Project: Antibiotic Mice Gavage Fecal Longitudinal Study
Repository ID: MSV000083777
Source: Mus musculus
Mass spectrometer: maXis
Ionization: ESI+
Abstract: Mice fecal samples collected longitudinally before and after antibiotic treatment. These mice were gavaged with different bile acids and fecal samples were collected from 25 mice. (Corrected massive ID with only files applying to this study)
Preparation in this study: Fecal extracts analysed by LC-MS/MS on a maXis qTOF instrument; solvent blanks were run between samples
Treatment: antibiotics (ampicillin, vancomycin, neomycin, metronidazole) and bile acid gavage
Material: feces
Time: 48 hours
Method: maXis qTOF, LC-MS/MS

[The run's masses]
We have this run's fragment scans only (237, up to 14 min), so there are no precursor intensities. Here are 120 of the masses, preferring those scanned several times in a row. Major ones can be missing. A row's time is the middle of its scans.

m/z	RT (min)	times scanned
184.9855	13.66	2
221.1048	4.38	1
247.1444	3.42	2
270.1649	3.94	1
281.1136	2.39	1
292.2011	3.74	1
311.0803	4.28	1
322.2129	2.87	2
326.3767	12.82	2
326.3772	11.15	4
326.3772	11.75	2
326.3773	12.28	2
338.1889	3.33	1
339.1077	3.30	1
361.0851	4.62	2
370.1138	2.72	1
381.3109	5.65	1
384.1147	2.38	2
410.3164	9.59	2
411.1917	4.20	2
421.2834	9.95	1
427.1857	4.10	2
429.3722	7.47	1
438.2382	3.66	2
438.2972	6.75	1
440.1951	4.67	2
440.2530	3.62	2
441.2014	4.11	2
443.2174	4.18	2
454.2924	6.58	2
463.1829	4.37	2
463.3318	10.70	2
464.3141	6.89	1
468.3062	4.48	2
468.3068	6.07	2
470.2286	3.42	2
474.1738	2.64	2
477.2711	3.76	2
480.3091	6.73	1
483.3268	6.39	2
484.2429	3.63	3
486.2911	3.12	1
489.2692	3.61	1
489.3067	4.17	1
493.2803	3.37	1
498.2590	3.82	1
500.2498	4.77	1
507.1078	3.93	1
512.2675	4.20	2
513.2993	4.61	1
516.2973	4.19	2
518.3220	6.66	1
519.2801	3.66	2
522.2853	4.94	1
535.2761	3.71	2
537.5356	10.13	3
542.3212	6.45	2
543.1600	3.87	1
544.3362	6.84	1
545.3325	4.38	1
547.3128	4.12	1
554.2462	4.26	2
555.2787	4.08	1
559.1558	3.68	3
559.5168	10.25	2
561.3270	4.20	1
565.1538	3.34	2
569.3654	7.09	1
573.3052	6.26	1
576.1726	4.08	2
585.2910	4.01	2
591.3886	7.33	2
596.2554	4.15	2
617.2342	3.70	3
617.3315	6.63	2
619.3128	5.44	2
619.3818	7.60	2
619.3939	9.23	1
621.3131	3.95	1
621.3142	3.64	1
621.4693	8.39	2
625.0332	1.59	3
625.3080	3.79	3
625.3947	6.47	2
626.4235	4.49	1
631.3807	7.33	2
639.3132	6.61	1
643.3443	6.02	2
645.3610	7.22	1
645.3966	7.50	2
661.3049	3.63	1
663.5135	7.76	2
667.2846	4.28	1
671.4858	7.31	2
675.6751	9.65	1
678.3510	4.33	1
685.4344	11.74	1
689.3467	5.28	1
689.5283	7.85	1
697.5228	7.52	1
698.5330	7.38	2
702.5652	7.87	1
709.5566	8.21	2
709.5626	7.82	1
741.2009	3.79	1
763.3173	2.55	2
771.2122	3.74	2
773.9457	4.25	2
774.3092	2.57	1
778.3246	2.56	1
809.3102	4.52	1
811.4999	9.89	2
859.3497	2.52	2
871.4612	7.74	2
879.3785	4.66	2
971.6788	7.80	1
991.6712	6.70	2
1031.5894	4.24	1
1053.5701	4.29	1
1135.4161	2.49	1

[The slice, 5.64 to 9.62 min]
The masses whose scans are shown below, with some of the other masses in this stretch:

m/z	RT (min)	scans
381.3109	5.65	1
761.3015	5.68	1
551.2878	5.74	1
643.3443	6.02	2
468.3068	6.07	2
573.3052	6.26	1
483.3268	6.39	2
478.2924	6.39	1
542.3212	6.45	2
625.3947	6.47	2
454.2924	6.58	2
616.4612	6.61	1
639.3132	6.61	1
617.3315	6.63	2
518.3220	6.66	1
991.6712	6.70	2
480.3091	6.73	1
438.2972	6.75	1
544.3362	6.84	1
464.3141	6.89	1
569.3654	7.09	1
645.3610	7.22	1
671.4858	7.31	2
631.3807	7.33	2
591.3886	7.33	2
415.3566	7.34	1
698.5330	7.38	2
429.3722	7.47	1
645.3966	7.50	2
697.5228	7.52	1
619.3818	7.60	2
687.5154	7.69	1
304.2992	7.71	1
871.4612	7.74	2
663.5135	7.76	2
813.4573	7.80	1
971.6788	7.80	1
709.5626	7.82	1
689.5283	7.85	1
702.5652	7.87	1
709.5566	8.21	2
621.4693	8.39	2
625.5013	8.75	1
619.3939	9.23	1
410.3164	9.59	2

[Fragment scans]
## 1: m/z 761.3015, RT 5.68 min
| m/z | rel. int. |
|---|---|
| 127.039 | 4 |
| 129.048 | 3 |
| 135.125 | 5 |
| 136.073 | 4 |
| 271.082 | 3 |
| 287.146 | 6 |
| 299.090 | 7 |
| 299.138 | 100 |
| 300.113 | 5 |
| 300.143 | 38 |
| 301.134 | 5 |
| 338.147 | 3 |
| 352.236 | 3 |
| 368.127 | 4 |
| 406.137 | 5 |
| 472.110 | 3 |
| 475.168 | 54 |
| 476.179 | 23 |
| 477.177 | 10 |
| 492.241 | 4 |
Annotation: Tentatively Bilirubin glucuronide, C=CC1=C(C)C(=Cc2[nH]c(Cc3[nH]c(C=C4NC(=O)C(C)=C4C=C)c(C)c3CCC(=O)O)c(CCC(=O)OC3OC(C(=O)O)C(O)C(O)C3O)c2C)NC1=O or a related isomer (C39H44N4O12, [M+H]+). (p = 0.52).
Ranked candidates for C39H44N4O12 [M+H]+: 23% Bilirubin glucuronide, C=CC1=C(C)C(=Cc2[nH]c(Cc3[nH]c(C=C4NC(=O)C(C)=C4C=C)c(C)c3CCC(=O)O)c(CCC(=O)OC3OC(C(=O)O)C(O)C(O)C3O)c2C)NC1=O; 21% mono(glucosyluronic acid)bilirubin, C=CC1=C(C)C(=Cc2[nH]c(Cc3[nH]c(C=C4NC(=O)C(C)=C4C=C)c(C)c3CCC(=O)OC3OC(C(=O)O)C(O)C(O)C3O)c(CCC(=O)O)c2C)NC1=O; 3% C=CC1=C(C)C(=Cc2[nH]c(Cc3[nH]c(C=C4NC(=O)C(C)=C4C=C)c(C)c3CCC(=O)O)c(CCC(=O)OC3C(O)C(O)OC(C(=O)O)C3O)c2C)NC1=O; 3% C=CC1=C(C)C(=Cc2[nH]c(Cc3[nH]c(C=C4NC(=O)C(C)=C4C=C)c(C)c3CCC(=O)O)c(CCC(=O)OC3C(O)OC(C(=O)O)C(O)C3O)c2C)NC1=O; 50% not listed
Fragment ions: 127.039 C6H7O3+; 287.146 C9H23N2O8+; 299.138 C17H19N2O3+; 300.113 C19H14N3O+; 368.127 C24H18NO3+; 406.137 C22H20N3O5+; 476.179 C26H26N3O6+

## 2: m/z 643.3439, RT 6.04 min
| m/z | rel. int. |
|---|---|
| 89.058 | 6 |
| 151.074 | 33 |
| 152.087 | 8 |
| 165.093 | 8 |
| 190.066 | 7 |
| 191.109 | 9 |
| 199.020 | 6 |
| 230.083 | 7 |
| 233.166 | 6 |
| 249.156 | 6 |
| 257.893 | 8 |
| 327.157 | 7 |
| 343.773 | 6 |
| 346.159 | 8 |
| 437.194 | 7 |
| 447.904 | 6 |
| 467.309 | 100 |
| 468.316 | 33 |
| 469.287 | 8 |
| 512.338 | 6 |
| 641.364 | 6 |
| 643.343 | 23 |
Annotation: Tentative composition C34H52NaO10+. This scan alone may not settle the call.

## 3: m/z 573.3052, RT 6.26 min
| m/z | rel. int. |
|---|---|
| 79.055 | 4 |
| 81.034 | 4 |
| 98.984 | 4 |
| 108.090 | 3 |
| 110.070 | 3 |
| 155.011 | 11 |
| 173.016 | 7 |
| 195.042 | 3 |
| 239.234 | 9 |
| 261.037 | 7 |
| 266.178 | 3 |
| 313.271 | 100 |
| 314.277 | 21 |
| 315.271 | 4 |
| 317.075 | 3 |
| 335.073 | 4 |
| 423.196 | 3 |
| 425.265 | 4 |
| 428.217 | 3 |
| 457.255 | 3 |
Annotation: Probably LPI 16:0, C25H49O12P, as [M+H]+. (p = 0.87).
Fragment ions: 155.011 C3H8O5P+; 313.271 C19H37O3+

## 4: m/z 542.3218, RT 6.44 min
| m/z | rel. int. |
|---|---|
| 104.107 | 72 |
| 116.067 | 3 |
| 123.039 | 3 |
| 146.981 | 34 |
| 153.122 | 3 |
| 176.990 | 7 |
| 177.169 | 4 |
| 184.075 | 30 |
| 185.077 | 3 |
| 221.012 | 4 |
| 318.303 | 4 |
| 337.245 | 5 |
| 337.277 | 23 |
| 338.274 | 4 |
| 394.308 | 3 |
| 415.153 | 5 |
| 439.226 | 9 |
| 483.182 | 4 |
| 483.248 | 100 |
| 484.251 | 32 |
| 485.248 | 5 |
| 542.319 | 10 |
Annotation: Likely formula C26H50NO7P ([M+Na]+, ion C26H50NNaO7P+). (p = 0.97).
Fragment ions: 104.107 C5H14NO+; 146.981 C2H5NaO4P+; 184.075 C12H10NO+; 337.277 C24H35N+•; 483.248 C23H41NaO7P+ (loss of C3H9N); 542.319 C26H50NNaO7P+ precursor

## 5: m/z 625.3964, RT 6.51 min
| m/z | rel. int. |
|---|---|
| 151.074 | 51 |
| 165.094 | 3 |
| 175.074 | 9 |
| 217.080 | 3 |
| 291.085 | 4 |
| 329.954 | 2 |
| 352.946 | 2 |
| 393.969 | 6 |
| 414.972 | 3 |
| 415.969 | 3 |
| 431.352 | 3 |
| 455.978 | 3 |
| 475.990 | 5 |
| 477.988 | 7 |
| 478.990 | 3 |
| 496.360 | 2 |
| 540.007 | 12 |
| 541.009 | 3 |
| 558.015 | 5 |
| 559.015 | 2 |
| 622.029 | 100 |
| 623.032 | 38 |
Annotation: Tentative composition C34H57O10+. This ion alone may not settle the call. Some main peaks are unassigned, so the spectrum may be mixed.

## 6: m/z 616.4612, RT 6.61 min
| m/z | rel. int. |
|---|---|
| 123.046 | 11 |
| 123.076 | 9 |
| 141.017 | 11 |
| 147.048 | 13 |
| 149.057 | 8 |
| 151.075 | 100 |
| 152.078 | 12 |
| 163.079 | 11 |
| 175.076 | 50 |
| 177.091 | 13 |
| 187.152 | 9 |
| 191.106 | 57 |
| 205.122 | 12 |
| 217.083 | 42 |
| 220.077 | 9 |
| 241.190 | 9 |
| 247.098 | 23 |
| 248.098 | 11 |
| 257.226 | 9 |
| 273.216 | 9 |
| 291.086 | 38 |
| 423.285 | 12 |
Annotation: Tentatively CCCCCCCCCCOCCOCCOCCOCCOCCOCCOCCOCCOCCOCCO or a related isomer (C30H62O11, [M+NH4]+). This scan alone may not settle the call. (p = 0.61).
Fragment ions: 151.075 C9H11O2+; 175.076 C11H11O2+; 177.091 C11H13O2+; 191.106 C12H15O2+; 205.122 C13H17O2+; 247.098 C14H15O4+; 257.226 C19H29+

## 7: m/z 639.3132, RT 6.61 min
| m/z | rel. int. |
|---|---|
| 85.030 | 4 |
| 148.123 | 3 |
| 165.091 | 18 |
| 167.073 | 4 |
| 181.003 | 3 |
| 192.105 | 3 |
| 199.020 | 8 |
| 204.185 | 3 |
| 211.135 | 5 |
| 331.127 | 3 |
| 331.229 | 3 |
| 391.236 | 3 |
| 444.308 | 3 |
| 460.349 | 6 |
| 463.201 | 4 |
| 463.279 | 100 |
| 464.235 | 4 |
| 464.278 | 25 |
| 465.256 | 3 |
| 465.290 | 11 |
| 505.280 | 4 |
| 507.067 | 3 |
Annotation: Tentative composition C34H48NaO10+. (p = 0.60).
Fragment ions: 165.091 C10H13O2+; 199.020 C6H8NaO6+; 463.279 C28H40NaO4+; 464.278 C26H40O7+•

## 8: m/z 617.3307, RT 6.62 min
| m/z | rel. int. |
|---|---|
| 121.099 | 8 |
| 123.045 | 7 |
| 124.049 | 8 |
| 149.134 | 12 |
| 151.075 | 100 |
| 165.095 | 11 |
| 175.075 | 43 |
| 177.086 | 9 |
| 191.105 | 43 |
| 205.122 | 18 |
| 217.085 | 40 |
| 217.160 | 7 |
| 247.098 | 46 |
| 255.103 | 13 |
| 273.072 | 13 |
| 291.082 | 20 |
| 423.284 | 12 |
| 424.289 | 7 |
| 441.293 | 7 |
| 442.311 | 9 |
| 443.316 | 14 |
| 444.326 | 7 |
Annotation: Tentative composition C34H49O10+. This ion alone may not settle the call. (p = 0.73).
Fragment ions: 151.075 C9H11O2+; 175.075 C11H11O2+; 205.122 C13H17O2+; 217.085 C13H13O3+; 443.316 C28H43O4+

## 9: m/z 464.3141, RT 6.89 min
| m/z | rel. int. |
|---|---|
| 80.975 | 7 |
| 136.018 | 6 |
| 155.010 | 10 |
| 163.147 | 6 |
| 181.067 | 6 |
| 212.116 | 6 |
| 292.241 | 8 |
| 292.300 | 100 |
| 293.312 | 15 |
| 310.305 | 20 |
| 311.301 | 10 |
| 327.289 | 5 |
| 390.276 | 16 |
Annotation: Tentatively the lipid LPE O-18:2 (C23H46NO6P, [M+H]+). (p = 0.52).
Fragment ions: 155.010 C3H8O5P+; 163.147 C12H19+; 292.300 C20H38N+; 327.289 C20H39O3+; 390.276 C20H41NO4P+ (loss of C3H6O2)

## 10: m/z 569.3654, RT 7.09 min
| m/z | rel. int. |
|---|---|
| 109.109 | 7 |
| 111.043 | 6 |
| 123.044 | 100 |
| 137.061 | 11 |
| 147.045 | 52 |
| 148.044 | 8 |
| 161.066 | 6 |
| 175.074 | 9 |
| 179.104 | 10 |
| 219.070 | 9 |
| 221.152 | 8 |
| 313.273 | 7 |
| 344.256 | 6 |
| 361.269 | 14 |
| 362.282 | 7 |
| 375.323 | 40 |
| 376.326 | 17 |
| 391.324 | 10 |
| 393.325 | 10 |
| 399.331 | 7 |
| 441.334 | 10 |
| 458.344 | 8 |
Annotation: Likely formula C31H52O9 ([M+H]+, ion C31H53O9+). This scan alone may not settle the call. (p = 0.88).
Fragment ions: 111.043 C6H7O2+; 123.044 C7H7O2+; 147.045 C9H7O2+; 175.074 C11H11O2+; 221.152 C14H21O2+; 313.273 C19H37O3+; 375.323 C25H43O2+; 441.334 C29H45O3+

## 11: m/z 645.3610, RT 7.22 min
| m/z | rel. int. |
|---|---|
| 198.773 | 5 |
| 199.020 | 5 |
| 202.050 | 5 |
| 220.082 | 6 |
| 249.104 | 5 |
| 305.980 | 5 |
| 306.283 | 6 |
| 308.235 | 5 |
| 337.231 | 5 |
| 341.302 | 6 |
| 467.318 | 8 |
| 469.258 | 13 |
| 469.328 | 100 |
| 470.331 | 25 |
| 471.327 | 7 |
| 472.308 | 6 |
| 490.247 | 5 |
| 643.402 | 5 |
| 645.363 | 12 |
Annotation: Likely formula C34H54O10 ([M+Na]+, ion C34H54NaO10+). This scan alone may not settle the call. (p = 0.83).
Fragment ions: 199.020 C6H8NaO6+; 467.318 C23H47O9+; 469.328 C28H46NaO4+; 645.363 C34H54NaO10+ precursor

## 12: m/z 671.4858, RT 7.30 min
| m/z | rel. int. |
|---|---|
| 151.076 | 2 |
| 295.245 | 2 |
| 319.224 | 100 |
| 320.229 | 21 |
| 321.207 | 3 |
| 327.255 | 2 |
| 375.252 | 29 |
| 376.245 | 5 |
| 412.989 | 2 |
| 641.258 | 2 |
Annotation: Tentative composition C39H68NaO7+.
Fragment ions: 319.224 C18H32NaO3+

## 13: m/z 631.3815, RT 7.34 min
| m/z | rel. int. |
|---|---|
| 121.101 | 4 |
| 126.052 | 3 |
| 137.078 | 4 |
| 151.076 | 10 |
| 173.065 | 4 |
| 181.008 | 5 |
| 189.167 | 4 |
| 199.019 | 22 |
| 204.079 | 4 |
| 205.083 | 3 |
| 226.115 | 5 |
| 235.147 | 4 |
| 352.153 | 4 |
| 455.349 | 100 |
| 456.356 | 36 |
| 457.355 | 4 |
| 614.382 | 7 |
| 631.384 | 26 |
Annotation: Likely formula C34H56O9 ([M+Na]+, ion C34H56NaO9+). (p = 0.82).
Fragment ions: 455.349 C28H48NaO3+; 631.384 C34H56NaO9+ precursor

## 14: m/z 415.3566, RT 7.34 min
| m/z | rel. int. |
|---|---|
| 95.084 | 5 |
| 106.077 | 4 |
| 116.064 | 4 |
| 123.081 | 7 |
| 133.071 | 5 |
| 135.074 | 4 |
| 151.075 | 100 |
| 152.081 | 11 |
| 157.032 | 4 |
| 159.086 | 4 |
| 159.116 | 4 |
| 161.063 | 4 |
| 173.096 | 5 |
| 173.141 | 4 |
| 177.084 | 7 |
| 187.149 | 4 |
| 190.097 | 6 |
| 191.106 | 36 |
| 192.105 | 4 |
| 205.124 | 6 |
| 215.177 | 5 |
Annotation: Formula candidates: C28H47O2+ 0.82. Under C28H47O2+: fragments: 191.106 C12H15O2+, 173.096 C12H13O+, 151.075 C9H11O2+, 123.081 C8H11O+, 95.084 C7H11+. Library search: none.

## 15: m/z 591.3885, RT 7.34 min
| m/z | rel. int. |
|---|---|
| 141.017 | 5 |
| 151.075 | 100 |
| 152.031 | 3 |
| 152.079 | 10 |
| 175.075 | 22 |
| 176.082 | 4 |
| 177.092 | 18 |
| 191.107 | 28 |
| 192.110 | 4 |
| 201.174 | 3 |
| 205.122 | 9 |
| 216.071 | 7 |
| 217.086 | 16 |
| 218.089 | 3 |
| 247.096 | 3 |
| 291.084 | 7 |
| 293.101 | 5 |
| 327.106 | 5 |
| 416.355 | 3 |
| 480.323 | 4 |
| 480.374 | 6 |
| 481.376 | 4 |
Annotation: Tentative composition C34H55O8+. (p = 0.70).
Fragment ions: 141.017 C6H5O4+; 151.075 C9H11O2+; 175.075 C11H11O2+; 191.107 C12H15O2+; 205.122 C13H17O2+; 217.086 C13H13O3+; 293.101 C15H17O6+; 327.106 C15H19O8+

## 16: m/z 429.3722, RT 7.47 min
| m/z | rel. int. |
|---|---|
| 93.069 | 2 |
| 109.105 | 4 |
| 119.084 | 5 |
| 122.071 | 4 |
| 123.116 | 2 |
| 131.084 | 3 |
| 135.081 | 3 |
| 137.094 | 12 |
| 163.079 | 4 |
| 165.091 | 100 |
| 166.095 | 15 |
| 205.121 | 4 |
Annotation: Tentative composition C29H49O2+. This scan alone may not settle the call. (p = 0.72).
Fragment ions: 165.091 C10H13O2+

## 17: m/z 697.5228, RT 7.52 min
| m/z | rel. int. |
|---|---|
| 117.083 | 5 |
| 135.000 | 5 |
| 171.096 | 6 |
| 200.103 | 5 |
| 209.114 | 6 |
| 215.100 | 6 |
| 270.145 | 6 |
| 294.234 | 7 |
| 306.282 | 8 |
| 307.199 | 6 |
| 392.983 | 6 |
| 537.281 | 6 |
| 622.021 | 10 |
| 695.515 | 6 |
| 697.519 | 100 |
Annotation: Tentative composition C37H75N2NaO6P+. This ion alone may not settle the call.

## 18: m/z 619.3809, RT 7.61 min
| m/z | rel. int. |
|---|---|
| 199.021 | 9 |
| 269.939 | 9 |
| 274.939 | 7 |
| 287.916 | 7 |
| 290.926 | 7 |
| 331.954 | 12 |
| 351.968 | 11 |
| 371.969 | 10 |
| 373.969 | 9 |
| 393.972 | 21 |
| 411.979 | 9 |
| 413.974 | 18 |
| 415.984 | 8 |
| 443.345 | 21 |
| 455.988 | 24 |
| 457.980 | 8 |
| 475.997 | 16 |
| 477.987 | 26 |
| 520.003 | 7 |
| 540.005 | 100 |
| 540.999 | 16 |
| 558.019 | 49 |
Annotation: Tentative composition C35H55O9+. This scan alone may not settle the call. Some main peaks are unassigned, so the spectrum may be mixed.

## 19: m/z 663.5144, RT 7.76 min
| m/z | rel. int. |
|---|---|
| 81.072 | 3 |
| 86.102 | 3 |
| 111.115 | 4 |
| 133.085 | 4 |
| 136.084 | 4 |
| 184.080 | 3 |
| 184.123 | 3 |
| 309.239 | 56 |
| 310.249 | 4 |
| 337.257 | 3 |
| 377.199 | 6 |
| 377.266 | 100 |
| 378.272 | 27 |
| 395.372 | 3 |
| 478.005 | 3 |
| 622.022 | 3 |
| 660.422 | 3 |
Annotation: Tentative composition C38H72NaO7+. (p = 0.51).
Fragment ions: 309.239 C17H34NaO3+; 377.266 C21H38NaO4+

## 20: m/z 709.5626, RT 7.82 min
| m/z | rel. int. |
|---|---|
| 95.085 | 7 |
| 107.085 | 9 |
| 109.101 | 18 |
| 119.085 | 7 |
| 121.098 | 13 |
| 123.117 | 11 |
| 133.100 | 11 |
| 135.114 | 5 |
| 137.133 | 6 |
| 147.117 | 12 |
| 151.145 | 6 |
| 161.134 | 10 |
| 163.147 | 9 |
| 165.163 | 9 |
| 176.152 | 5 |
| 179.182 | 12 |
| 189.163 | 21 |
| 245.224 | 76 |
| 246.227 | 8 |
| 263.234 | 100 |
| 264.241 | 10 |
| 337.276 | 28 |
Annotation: Fragments with one fitting formula: 147.117 C11H15+, 137.133 C10H17+, 133.100 C10H13+, 123.117 C9H15+, 119.085 C9H11+, 109.101 C8H13+, 107.085 C8H11+, 95.085 C7H11+. No confident formula. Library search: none.

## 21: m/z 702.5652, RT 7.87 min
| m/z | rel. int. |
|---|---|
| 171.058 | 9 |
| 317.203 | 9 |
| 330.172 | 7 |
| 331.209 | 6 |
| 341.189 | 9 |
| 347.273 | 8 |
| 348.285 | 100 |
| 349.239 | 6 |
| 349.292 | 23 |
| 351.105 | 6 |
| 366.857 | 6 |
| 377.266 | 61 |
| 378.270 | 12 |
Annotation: Tentative composition C43H76NO6+. This scan alone may not settle the call. (p = 0.77).
Fragment ions: 331.209 C17H31O6+; 341.189 C25H25O+; 347.273 C26H35+; 377.266 C23H37O4+

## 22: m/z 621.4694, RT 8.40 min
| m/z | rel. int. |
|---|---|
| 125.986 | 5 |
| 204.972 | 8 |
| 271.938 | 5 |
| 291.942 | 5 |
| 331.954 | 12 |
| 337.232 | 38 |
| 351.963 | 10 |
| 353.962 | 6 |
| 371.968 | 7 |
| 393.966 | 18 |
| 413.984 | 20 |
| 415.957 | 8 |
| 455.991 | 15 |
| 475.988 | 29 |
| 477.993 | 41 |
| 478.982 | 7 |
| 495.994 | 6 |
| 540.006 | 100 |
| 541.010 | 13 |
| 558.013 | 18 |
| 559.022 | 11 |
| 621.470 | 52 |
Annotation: Tentative composition C35H66NaO7+. This scan alone may not settle the call. Some main peaks are unassigned, so the spectrum may be mixed.

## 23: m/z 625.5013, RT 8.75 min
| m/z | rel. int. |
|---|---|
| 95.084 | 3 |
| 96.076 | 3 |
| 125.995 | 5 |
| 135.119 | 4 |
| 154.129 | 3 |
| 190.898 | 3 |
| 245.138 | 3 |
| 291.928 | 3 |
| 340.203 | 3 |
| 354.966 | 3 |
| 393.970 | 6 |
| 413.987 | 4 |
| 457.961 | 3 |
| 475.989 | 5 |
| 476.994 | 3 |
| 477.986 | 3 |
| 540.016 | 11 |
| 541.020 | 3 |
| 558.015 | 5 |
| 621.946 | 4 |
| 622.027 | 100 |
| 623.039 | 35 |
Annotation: Tentative composition C37H69O7+. This ion alone may not settle the call. Some main peaks are unassigned, so the spectrum may be mixed.

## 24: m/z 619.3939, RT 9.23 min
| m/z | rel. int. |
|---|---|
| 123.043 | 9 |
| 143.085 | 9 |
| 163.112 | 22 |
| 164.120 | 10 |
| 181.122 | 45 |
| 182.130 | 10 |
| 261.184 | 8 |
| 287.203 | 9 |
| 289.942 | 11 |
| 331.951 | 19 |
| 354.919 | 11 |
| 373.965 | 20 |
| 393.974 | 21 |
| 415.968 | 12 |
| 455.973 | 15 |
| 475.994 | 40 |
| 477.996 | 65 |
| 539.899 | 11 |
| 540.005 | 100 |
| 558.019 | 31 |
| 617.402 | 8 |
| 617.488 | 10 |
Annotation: Fragments with one fitting formula: 163.112 C11H15O+, 143.085 C11H11+. No confident formula. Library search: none.

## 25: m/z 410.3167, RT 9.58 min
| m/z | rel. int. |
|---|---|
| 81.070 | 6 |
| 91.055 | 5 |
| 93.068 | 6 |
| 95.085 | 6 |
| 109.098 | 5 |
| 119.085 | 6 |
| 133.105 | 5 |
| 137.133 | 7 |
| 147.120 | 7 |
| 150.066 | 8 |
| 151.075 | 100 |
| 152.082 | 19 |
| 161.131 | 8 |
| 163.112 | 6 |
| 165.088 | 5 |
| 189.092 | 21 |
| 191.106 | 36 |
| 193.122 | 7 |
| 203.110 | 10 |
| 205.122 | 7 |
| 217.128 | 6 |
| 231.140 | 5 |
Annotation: Fragments with one fitting formula: 163.112 C11H15O+, 161.131 C12H17+, 137.133 C10H17+, 119.085 C9H11+, 95.085 C7H11+, 81.070 C6H9+. No confident formula. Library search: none.

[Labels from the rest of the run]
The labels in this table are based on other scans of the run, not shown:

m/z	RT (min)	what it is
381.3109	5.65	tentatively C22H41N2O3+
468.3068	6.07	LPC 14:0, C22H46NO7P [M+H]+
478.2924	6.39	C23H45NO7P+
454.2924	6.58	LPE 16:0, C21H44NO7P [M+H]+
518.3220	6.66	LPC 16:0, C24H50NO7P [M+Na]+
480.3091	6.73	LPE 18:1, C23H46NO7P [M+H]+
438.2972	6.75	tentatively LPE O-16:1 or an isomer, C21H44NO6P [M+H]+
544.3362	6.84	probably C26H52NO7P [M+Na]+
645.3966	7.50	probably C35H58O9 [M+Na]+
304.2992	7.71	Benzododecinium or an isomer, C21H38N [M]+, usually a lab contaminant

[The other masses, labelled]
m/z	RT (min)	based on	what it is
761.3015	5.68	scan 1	tentatively Bilirubin glucuronide or an isomer, C39H44N4O12 [M+H]+
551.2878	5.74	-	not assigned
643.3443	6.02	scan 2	tentatively C34H52NaO10+
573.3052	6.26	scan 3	likely LPI 16:0, C25H49O12P [M+H]+
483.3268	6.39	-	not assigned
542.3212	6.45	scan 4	probably C26H50NO7P [M+Na]+
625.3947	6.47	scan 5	tentatively C34H57O10+ (the spectrum may be mixed)
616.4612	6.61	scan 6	tentatively CCCCCCCCCCOCCOCCOCCOCCOCCOCCOCCOCCOCCOCCO or an isomer, C30H62O11 [M+NH4]+, usually a lab contaminant
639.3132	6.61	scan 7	tentatively C34H48NaO10+
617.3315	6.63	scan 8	tentatively C34H49O10+
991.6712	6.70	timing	probably [2M+H]+ of the molecule that gives 518.3220 (LPC 16:0)
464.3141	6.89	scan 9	tentatively LPE O-18:2, C23H46NO6P [M+H]+
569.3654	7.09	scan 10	probably C31H52O9 [M+H]+
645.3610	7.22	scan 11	probably C34H54O10 [M+Na]+
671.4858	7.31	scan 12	tentatively C39H68NaO7+
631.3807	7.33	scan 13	probably C34H56O9 [M+Na]+
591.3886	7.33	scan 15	tentatively C34H55O8+
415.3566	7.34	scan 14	not assigned
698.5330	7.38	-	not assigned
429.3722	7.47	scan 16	tentatively C29H49O2+
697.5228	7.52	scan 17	tentatively C37H75N2NaO6P+
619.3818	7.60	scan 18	tentatively C35H55O9+ (the spectrum may be mixed)
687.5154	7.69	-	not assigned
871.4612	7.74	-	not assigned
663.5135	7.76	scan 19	tentatively C38H72NaO7+
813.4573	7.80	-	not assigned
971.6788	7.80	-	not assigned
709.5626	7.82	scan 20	not assigned
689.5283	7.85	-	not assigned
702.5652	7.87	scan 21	tentatively C43H76NO6+
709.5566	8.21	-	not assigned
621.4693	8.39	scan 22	tentatively C35H66NaO7+ (the spectrum may be mixed)
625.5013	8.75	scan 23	tentatively C37H69O7+ (the spectrum may be mixed)
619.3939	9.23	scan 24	not assigned
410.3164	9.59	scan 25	not assigned

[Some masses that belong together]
- At 6.66 min, 2 masses probably come from one molecule, LPC 16:0 (C24H50NO7P): 518.3220 [M+Na]+ and 991.6712 [2M+H]+.